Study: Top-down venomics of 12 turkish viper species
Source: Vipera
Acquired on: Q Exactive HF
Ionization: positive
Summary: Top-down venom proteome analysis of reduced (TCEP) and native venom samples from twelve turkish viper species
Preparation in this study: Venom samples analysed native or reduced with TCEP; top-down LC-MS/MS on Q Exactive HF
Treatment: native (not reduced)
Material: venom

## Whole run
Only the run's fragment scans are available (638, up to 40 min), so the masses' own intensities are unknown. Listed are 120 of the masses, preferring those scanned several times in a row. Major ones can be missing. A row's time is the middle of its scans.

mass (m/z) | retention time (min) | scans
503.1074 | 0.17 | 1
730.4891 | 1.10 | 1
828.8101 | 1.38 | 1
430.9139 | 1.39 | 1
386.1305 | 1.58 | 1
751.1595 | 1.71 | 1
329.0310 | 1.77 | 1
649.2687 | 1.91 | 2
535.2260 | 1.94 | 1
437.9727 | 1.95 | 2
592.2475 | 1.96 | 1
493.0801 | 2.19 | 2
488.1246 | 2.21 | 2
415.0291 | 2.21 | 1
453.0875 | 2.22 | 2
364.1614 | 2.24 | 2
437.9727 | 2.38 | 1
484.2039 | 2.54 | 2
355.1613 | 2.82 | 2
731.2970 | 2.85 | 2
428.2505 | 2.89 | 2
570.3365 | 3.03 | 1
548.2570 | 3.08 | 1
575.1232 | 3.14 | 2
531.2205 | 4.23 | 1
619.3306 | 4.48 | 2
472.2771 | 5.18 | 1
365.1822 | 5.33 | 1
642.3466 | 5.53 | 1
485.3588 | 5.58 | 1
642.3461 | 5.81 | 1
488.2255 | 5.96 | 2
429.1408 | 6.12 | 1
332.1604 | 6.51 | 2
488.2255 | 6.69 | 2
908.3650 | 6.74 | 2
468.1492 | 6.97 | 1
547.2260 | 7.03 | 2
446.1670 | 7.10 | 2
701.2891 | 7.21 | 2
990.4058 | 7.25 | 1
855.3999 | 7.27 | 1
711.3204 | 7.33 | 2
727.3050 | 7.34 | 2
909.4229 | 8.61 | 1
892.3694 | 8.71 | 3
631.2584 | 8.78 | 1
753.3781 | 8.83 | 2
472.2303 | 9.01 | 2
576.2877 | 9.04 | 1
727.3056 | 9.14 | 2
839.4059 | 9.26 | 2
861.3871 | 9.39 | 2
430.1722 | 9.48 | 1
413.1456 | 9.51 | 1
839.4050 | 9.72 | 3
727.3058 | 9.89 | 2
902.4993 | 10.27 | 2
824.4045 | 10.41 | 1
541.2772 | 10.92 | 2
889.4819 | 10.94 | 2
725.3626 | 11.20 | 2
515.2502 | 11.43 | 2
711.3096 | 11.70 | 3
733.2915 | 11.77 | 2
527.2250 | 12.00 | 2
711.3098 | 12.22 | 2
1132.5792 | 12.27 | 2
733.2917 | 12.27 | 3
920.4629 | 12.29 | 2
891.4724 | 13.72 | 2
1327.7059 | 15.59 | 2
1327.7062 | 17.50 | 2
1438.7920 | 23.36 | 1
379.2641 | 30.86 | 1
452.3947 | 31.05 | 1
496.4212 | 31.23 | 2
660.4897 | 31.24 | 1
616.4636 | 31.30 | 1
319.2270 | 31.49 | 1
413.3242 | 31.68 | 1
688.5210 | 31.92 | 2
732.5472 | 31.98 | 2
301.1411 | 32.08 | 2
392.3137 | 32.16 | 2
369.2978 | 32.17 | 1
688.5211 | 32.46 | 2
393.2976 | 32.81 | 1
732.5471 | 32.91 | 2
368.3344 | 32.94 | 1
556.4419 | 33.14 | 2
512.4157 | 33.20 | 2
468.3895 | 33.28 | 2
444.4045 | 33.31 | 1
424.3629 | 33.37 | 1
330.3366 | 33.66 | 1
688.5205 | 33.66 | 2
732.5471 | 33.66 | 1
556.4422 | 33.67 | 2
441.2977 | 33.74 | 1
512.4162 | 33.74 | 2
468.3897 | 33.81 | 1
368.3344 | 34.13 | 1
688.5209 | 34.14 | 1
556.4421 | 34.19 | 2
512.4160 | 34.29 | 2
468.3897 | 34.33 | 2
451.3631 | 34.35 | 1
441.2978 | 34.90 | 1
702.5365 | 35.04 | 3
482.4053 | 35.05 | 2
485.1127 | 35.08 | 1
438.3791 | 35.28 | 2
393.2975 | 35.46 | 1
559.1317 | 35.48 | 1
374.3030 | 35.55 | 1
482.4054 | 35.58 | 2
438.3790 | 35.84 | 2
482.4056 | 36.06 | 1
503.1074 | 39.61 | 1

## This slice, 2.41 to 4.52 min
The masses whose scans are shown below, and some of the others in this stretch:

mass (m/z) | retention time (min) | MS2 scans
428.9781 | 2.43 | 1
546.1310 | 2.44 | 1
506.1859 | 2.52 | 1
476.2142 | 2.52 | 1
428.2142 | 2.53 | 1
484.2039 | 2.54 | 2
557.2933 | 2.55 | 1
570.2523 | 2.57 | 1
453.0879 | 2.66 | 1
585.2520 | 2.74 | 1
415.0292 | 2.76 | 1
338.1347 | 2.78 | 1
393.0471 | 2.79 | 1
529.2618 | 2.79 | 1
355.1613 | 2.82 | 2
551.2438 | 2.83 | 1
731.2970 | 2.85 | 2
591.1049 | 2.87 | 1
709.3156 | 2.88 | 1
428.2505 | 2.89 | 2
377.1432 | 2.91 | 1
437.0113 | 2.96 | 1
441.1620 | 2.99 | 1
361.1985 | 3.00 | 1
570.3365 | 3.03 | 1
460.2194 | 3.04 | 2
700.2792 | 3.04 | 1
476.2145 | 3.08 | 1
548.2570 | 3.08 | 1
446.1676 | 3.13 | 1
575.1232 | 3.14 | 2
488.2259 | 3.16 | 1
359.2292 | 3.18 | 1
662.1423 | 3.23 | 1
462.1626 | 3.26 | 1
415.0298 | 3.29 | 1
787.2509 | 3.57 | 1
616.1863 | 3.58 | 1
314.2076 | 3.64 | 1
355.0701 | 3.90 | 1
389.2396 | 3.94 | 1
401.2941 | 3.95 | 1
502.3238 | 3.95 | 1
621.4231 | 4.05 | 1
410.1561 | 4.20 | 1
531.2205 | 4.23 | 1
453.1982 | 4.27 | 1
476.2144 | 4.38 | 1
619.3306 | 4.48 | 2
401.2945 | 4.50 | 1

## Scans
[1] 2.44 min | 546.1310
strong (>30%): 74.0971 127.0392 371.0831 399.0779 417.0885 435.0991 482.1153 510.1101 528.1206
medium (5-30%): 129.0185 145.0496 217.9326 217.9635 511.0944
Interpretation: Formula only (level 4): ion C18H28NO18+; adduct uncertain.
Peak assignments: 528.1206 C18H26NO17+ loss of H2O; 511.0944 C18H23O17+ loss of H2O + NH3; 510.1101 C18H24NO16+ loss of 2 H2O; 482.1153 C17H24NO15+ loss of CH2O2 + H2O; 435.0991 C13H23O16+ loss of C5H5NO2; 417.0885 C13H21O15+ loss of C5H7NO3; 399.0779 C13H19O14+ loss of C5H9NO4; 371.0831 C12H19O13+ loss of C6H9NO5; 145.0496 C6H9O4+; 129.0185 C5H5O4+; 127.0392 C6H7O3+; 74.0971 C4H12N+

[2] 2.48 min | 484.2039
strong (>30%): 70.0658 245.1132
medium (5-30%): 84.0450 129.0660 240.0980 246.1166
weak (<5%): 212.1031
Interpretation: Ion formula C20H30N5O9+; adduct and structure open.
Peak assignments: 245.1132 C10H17N2O5+; 240.0980 C10H14N3O4+; 212.1031 C9H14N3O3+; 129.0660 C5H9N2O2+; 84.0450 C4H6NO+; 70.0658 C4H8N+

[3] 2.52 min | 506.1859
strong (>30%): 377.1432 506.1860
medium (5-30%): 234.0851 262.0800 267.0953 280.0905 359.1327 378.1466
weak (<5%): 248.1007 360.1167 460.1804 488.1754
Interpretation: Ion C20H29N5NaO9+, likely [M+Na]+ of C20H29N5O9; structure open. This ion alone may not settle the call.
Peak assignments: 506.1860 precursor; 488.1754 C20H27N5NaO8+ loss of H2O; 460.1804 C19H27N5NaO7+ loss of CH2O2; 377.1432 C15H22N4NaO6+ loss of C5H7NO3; 234.0851 C9H13N3NaO3+

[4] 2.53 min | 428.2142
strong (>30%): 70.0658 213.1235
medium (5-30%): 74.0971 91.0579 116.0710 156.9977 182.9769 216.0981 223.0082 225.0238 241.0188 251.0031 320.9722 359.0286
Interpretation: Ion C18H30N5O7+, likely [M+H]+ of C18H29N5O7; structure open. Class: Polypeptides.
Peak assignments: 216.0981 C8H14N3O4+; 213.1235 C10H17N2O3+; 116.0710 C5H10NO2+; 74.0971 C4H12N+; 70.0658 C4H8N+

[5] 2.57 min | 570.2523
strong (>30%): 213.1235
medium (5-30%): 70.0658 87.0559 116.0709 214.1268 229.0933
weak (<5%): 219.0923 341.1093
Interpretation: Ion C23H36N7O10+, likely [M+H]+ of C23H35N7O10; structure open.
Peak assignments: 219.0923 C15H11N2+; 213.1235 C10H17N2O3+; 116.0709 C5H10NO2+; 87.0559 C3H7N2O+; 70.0658 C4H8N+

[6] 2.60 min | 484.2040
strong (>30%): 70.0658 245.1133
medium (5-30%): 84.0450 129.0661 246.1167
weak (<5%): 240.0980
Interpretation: Elutes with scan 3, and together they fit one molecule, C20H29N5O9, as [M+Na]+ there and [M+H]+ here. That would make the ion C20H30N5O9+.
Peak assignments: 245.1133 C10H17N2O5+; 240.0980 C10H14N3O4+; 129.0661 C5H9N2O2+; 84.0450 C4H6NO+; 70.0658 C4H8N+

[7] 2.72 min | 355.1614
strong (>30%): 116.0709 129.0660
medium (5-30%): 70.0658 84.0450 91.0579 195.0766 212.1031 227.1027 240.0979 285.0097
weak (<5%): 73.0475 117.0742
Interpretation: Ion C15H23N4O6+, likely [M+H]+ of C15H22N4O6; structure open.
Structure candidates for C15H22N4O6 [M+H]+, most likely first: NC(=O)CCC(NC(=O)C1CCC(=O)N1)C(=O)N1CCCC1C(=O)O (in silico) 0.11; not listed 0.89
Peak assignments: 240.0979 C10H14N3O4+ loss of C5H9NO2; 227.1027 C10H15N2O4+ loss of C5H8N2O2; 212.1031 C9H14N3O3+ loss of C6H9NO3; 195.0766 C9H11N2O3+ loss of C6H12N2O3; 129.0660 C5H9N2O2+; 116.0709 C5H10NO2+; 84.0450 C4H6NO+; 70.0658 C4H8N+

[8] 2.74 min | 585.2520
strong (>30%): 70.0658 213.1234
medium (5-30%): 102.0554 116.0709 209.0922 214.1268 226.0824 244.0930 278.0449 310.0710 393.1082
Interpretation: Ion C24H37N6O11+, likely [M+H]+ of C24H36N6O11; structure open.
Structure candidates for C24H36N6O11 [M+H]+, most likely first: NC(=O)CC(NC(=O)C(N)CCC(=O)O)C(=O)NC(CCC(=O)O)C(=O)N1CCCC1C(=O)N1CCCC1C(=O)O (in silico) 0.20; not listed 0.80
Peak assignments: 393.1082 C21H17N2O6+; 244.0930 C9H14N3O5+; 226.0824 C9H12N3O4+; 213.1234 C10H17N2O3+; 209.0922 C10H13N2O3+; 116.0709 C5H10NO2+; 102.0554 C4H8NO2+; 70.0658 C4H8N+

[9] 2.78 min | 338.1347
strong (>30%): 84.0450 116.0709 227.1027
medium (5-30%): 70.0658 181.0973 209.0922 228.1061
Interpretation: Ion formula C15H20N3O6+; adduct and structure open.
Peak assignments: 227.1027 C10H15N2O4+ loss of C5H5NO2; 209.0922 C10H13N2O3+ loss of C5H7NO3; 181.0973 C9H13N2O2+ loss of C6H7NO4; 116.0709 C5H10NO2+; 84.0450 C4H6NO+; 70.0658 C4H8N+

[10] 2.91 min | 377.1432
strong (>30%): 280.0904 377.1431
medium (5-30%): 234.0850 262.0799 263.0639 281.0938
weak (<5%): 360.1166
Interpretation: Ion C15H22N4NaO6+, likely [M+Na]+ of C15H22N4O6; structure open. Class: Polypeptides.
Structure candidates for C15H22N4O6 [M+Na]+, most likely first: NC(=O)CCC(NC(=O)C1CCC(=O)N1)C(=O)N1CCCC1C(=O)O (in silico) 0.19; not listed 0.81
Peak assignments: 377.1431 precursor; 360.1166 C15H19N3NaO6+ loss of NH3; 280.0904 C10H15N3NaO5+ loss of C5H7NO; 263.0639 C10H12N2NaO5+ loss of C5H10N2O; 262.0799 C10H13N3NaO4+ loss of C5H9NO2; 234.0850 C9H13N3NaO3+ loss of C6H9NO3

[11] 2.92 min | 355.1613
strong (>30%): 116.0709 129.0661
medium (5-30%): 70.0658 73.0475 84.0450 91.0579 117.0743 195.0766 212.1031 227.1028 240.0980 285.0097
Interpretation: Ion C15H23N4O6+, likely [M+H]+ of C15H22N4O6; structure open.
Structure candidates for C15H22N4O6 [M+H]+, most likely first: NC(=O)CCC(NC(=O)C1CCC(=O)N1)C(=O)N1CCCC1C(=O)O (in silico) 0.11; not listed 0.89
Peak assignments: 240.0980 C10H14N3O4+ loss of C5H9NO2; 227.1028 C10H15N2O4+ loss of C5H8N2O2; 212.1031 C9H14N3O3+ loss of C6H9NO3; 195.0766 C9H11N2O3+ loss of C6H12N2O3; 129.0661 C5H9N2O2+; 116.0709 C5H10NO2+; 84.0450 C4H6NO+; 70.0658 C4H8N+

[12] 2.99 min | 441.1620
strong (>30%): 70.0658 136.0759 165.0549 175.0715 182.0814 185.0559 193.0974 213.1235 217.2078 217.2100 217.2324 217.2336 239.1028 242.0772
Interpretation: Ion C18H25N4O9+, likely [M+H]+ of C18H24N4O9; structure open.
Peak assignments: 242.0772 C9H12N3O5+ loss of C9H13NO4; 239.1028 C11H15N2O4+; 213.1235 C10H17N2O3+; 193.0974 C10H13N2O2+; 185.0559 C7H9N2O4+; 182.0814 C9H12NO3+; 175.0715 C6H11N2O4+; 165.0549 C9H9O3+; 136.0759 C8H10NO+; 70.0658 C4H8N+

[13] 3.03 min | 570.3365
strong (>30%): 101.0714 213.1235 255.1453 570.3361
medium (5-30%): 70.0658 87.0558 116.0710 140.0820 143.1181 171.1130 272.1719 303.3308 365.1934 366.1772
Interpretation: Small ions: 143.1181 C7H15N2O+, 140.0820 C6H10N3O+, 116.0710 C5H10NO2+, 101.0714 C4H9N2O+, 87.0558 C3H7N2O+, 70.0658 C4H8N+. Possible markers: 70.0658 (proline immonium).

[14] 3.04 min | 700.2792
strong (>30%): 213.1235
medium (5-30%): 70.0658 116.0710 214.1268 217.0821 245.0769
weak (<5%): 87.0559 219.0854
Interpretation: Ion formula C28H42N7O14+; adduct and structure open.
Peak assignments: 245.0769 C9H13N2O6+; 217.0821 C8H13N2O5+; 213.1235 C10H17N2O3+; 116.0710 C5H10NO2+; 87.0559 C3H7N2O+; 70.0658 C4H8N+

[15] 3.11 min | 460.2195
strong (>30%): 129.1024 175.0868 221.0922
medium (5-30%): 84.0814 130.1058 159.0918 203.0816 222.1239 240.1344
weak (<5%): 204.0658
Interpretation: Ion formula C22H30N5O6+; adduct and structure open.
Peak assignments: 240.1344 C11H18N3O3+; 222.1239 C11H16N3O2+; 221.0922 C11H13N2O3+; 204.0658 C11H10NO3+; 203.0816 C11H11N2O2+; 175.0868 C10H11N2O+; 159.0918 C10H11N2+; 129.1024 C6H13N2O+; 84.0814 C5H10N+

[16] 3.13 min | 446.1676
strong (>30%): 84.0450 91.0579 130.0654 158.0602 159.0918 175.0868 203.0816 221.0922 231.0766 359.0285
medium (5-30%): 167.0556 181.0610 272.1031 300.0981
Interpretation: Ion C20H24N5O7+, likely [M+H]+ of C20H23N5O7; structure open.
Structure candidates for C20H23N5O7 [M+H]+, most likely first: NC(=O)CC(NC(=O)C1CCC(=O)N1)C(=O)NC(Cc1c[nH]c2ccc(O)cc12)C(=O)O (in silico) 0.10; not listed 0.90
Peak assignments: 300.0981 C15H14N3O4+ loss of C5H10N2O3; 272.1031 C14H14N3O3+ loss of C6H10N2O4; 231.0766 C12H11N2O3+; 221.0922 C11H13N2O3+; 203.0816 C11H11N2O2+; 181.0610 C8H9N2O3+; 175.0868 C10H11N2O+; 167.0556 C5H11O6+; 159.0918 C10H11N2+; 158.0602 C10H8NO+; 130.0654 C9H8N+; 84.0450 C4H6NO+

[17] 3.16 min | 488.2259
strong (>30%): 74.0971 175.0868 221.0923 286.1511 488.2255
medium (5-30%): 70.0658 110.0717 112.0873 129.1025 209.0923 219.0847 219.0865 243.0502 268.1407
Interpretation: Ion C22H30N7O6+, likely [M+H]+ of C22H29N7O6; structure open.
Structure candidates for C22H29N7O6 [M+H]+, most likely first: N=C(N)NCCCC(NC(=O)C1CCC(=O)N1)C(=O)NC(Cc1c[nH]c2ccc(O)cc12)C(=O)O (in silico) 0.21; not listed 0.79
Peak assignments: 488.2255 precursor; 286.1511 C11H20N5O4+; 268.1407 C11H18N5O3+; 221.0923 C11H13N2O3+; 219.0865 C9H15O6+; 209.0923 C10H13N2O3+; 175.0868 C10H11N2O+; 129.1025 C6H13N2O+; 112.0873 C5H10N3+; 110.0717 C5H8N3+; 74.0971 C4H12N+; 70.0658 C4H8N+

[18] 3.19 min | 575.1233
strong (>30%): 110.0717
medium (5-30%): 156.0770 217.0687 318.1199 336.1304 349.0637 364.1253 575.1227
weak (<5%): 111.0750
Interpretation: Formula C26H16F2N8O6 ([M+H]+), rings plus double bonds: 22. No structure assigned.
Peak assignments: 575.1227 precursor; 110.0717 C5H8N3+

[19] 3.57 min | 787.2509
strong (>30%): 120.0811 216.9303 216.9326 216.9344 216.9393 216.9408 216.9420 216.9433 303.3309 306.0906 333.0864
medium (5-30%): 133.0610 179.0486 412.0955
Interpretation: Small ions: 120.0811 C8H10N+. Possible markers: 120.0811 (phenylalanine immonium).

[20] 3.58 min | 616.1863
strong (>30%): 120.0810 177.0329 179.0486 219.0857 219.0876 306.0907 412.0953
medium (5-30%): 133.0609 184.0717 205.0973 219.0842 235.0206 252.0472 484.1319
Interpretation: Small ions: 120.0810 C8H10N+. Possible markers: 120.0810 (phenylalanine immonium).

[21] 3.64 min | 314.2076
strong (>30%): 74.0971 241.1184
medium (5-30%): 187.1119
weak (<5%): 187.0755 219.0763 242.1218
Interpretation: Small ions: 74.0971 C4H12N+. Tentative formulas, best first: C15H28N3O4+ 0.48.

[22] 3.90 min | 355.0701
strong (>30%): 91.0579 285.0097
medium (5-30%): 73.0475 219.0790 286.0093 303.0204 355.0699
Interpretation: Likely siloxane background ion.

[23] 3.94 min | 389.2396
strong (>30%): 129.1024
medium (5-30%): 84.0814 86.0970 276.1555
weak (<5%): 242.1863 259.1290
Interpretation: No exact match. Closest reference: H-Lys-Leu-OH, CC(C)CC(NC(=O)C(N)CCCCN)C(=O)O ([M+H]+ 260.1969), shifted by +129.0426 (+C5H7NO3). Ion C17H33N4O6+, neutral C17H32N4O6. Treat the relationship as a lead only.
Peak assignments: 276.1555 C11H22N3O5+ loss of C6H11NO; 259.1290 C11H19N2O5+ loss of C6H14N2O; 242.1863 C12H24N3O2+ loss of C5H9NO4; 129.1024 C6H13N2O+; 86.0970 C5H12N+; 84.0814 C5H10N+

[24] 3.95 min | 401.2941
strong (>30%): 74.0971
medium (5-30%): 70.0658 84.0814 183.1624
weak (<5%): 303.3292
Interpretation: Small ions: 84.0814 C5H10N+, 74.0971 C4H12N+, 70.0658 C4H8N+.

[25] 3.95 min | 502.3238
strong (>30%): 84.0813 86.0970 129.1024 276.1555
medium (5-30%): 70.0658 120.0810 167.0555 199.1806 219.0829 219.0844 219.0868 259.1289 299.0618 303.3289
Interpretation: Ion C23H44N5O7+, likely [M+H]+ of C23H43N5O7; structure open. Class: Polypeptides.
Peak assignments: 276.1555 C11H22N3O5+; 259.1289 C11H19N2O5+; 219.0868 C9H15O6+; 199.1806 C11H23N2O+; 167.0555 C5H11O6+; 129.1024 C6H13N2O+; 120.0810 C8H10N+; 86.0970 C5H12N+; 84.0813 C5H10N+; 70.0658 C4H8N+

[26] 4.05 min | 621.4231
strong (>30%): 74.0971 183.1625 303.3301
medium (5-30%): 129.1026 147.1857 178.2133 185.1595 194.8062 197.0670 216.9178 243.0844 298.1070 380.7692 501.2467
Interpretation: Small ions: 129.1026 C6H13N2O+, 74.0971 C4H12N+.

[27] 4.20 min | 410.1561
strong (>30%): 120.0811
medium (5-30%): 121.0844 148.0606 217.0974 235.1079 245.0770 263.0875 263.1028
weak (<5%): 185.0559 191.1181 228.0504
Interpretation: [M+H]+ of C18H23N3O8; probably Phe-Asp-Glu, NC(Cc1ccccc1)C(=O)NC(CC(=O)O)C(=O)NC(CCC(=O)O)C(=O)O or a near isomer.
Peak assignments: 263.1028 C13H15N2O4+ loss of C5H9NO4; 263.0875 C9H15N2O7+ loss of C9H9NO; 245.0770 C9H13N2O6+ loss of C9H11NO2; 235.1079 C12H15N2O3+ loss of C6H9NO5; 228.0504 C9H10NO6+ loss of C9H14N2O2; 217.0974 C12H13N2O2+ loss of C6H11NO6; 191.1181 C11H15N2O+; 185.0559 C7H9N2O4+; 148.0606 C5H10NO4+; 120.0811 C8H10N+

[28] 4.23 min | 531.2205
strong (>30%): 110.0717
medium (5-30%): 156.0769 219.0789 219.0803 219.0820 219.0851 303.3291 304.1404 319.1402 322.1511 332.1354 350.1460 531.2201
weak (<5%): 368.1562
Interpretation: Small ions: 156.0769 C6H10N3O2+, 110.0717 C5H8N3+. Possible markers: 110.0717 (histidine immonium).

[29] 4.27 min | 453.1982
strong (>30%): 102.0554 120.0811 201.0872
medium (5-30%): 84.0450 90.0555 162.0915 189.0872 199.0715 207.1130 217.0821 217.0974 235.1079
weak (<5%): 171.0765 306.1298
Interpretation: Ion C20H29N4O8+, likely [M+H]+ of C20H28N4O8; structure open.
Structure candidates for C20H28N4O8 [M+H]+, most likely first: CC(NC(=O)C(CCC(=O)O)NC(=O)C(CO)NC(=O)C(N)Cc1ccccc1)C(=O)O (in silico) 0.15; not listed 0.85
Peak assignments: 306.1298 C11H20N3O7+ loss of C9H9NO; 235.1079 C12H15N2O3+; 217.0974 C12H13N2O2+; 217.0821 C8H13N2O5+; 207.1130 C11H15N2O2+; 201.0872 C8H13N2O4+; 199.0715 C8H11N2O4+; 189.0872 C7H13N2O4+; 171.0765 C7H11N2O3+; 162.0915 C10H12NO+; 120.0811 C8H10N+; 102.0554 C4H8NO2+; 90.0555 C3H8NO2+; 84.0450 C4H6NO+

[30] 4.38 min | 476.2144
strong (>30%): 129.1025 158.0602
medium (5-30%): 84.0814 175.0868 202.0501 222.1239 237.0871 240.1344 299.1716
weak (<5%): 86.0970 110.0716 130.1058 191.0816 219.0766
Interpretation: Ion C22H30N5O7+, likely [M+H]+ of C22H29N5O7; structure open.
Structure candidates for C22H29N5O7 [M+H]+, most likely first: NCCCCC(NC(=O)C1CCC(=O)N1)C(=O)NC(CC1(O)C(=O)Nc2ccccc21)C(=O)O (in silico) 0.19; not listed 0.81
Peak assignments: 299.1716 C13H23N4O4+ loss of C9H7NO3; 240.1344 C11H18N3O3+; 237.0871 C11H13N2O4+; 222.1239 C11H16N3O2+; 219.0766 C11H11N2O3+; 202.0501 C11H8NO3+; 191.0816 C10H11N2O2+; 175.0868 C10H11N2O+; 158.0602 C10H8NO+; 129.1025 C6H13N2O+; 110.0716 C5H8N3+; 86.0970 C5H12N+; 84.0814 C5H10N+

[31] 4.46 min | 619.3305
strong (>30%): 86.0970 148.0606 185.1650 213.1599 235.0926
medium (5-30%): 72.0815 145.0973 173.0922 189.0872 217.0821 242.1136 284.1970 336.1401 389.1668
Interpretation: Ion C26H47N6O11+, likely [M+H]+ of C26H46N6O11; structure open. Class: Polypeptides.
Peak assignments: 389.1668 C15H25N4O8+; 284.1970 C14H26N3O3+; 242.1136 C10H16N3O4+; 235.0926 C8H15N2O6+; 217.0821 C8H13N2O5+; 213.1599 C11H21N2O2+; 189.0872 C7H13N2O4+; 185.1650 C10H21N2O+; 173.0922 C7H13N2O3+; 148.0606 C5H10NO4+; 145.0973 C6H13N2O2+; 86.0970 C5H12N+; 72.0815 C4H10N+

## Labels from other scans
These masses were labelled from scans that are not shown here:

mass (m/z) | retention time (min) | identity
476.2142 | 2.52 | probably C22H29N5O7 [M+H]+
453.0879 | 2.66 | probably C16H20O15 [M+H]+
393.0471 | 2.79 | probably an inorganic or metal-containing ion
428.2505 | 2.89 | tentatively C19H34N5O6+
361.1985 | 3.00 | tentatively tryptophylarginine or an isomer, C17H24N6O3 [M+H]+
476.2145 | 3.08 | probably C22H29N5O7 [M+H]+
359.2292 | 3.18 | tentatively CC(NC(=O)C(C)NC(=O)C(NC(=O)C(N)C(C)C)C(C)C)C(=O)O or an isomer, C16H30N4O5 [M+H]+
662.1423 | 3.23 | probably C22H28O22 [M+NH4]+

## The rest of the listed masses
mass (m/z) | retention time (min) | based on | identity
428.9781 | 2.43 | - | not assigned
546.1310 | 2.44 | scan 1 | C18H28NO18+
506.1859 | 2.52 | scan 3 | probably C20H29N5O9 [M+Na]+
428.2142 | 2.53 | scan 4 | probably C18H29N5O7 [M+H]+
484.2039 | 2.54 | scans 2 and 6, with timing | probably [M+H]+ of the molecule that gives 506.1859 (C20H29N5O9)
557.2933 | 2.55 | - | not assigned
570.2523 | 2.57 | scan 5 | probably C23H35N7O10 [M+H]+
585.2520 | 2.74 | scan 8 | probably C24H36N6O11 [M+H]+
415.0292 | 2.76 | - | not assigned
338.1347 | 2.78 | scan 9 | C15H20N3O6+
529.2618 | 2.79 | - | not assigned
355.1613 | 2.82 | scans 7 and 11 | probably C15H22N4O6 [M+H]+
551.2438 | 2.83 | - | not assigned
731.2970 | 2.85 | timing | probably [2M+Na]+ of the molecule that gives 355.1613 (C15H22N4O6)
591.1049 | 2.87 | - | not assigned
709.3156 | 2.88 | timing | probably [2M+H]+ of the molecule that gives 355.1613 (C15H22N4O6)
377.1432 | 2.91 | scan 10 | probably C15H22N4O6 [M+Na]+
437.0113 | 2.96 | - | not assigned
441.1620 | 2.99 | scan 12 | probably C18H24N4O9 [M+H]+
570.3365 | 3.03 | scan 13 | not assigned
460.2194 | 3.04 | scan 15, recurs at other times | C22H30N5O6+ (perhaps background, or a peak's tail)
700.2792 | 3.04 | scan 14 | C28H42N7O14+
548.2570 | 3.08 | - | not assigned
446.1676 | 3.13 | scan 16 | probably C20H23N5O7 [M+H]+
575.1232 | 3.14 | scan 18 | probably C26H16F2N8O6 [M+H]+
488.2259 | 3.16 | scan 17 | probably C22H29N7O6 [M+H]+
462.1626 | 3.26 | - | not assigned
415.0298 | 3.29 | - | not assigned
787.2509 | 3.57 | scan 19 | not assigned
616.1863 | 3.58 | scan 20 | not assigned
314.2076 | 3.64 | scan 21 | not assigned
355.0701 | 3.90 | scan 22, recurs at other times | probably a siloxane background ion (perhaps background, or a peak's tail)
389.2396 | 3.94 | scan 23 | probably C17H32N4O6 [M+H]+
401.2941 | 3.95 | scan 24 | not assigned
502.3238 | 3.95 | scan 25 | probably C23H43N5O7 [M+H]+
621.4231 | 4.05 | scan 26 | not assigned
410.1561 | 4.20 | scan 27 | likely Phe-Asp-Glu or an isomer, C18H23N3O8 [M+H]+
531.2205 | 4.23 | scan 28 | not assigned
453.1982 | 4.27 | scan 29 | probably C20H28N4O8 [M+H]+
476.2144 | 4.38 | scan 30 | probably C22H29N5O7 [M+H]+
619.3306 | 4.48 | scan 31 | probably C26H46N6O11 [M+H]+
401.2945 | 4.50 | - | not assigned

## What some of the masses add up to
- At 2.52 min, 2 masses probably come from one molecule, C20H29N5O9: 506.1859 [M+Na]+ and 484.2039 [M+H]+.
- At 2.82 min, 3 masses probably come from one molecule, C15H22N4O6: 355.1613 [M+H]+, 709.3156 [2M+H]+ and 731.2970 [2M+Na]+.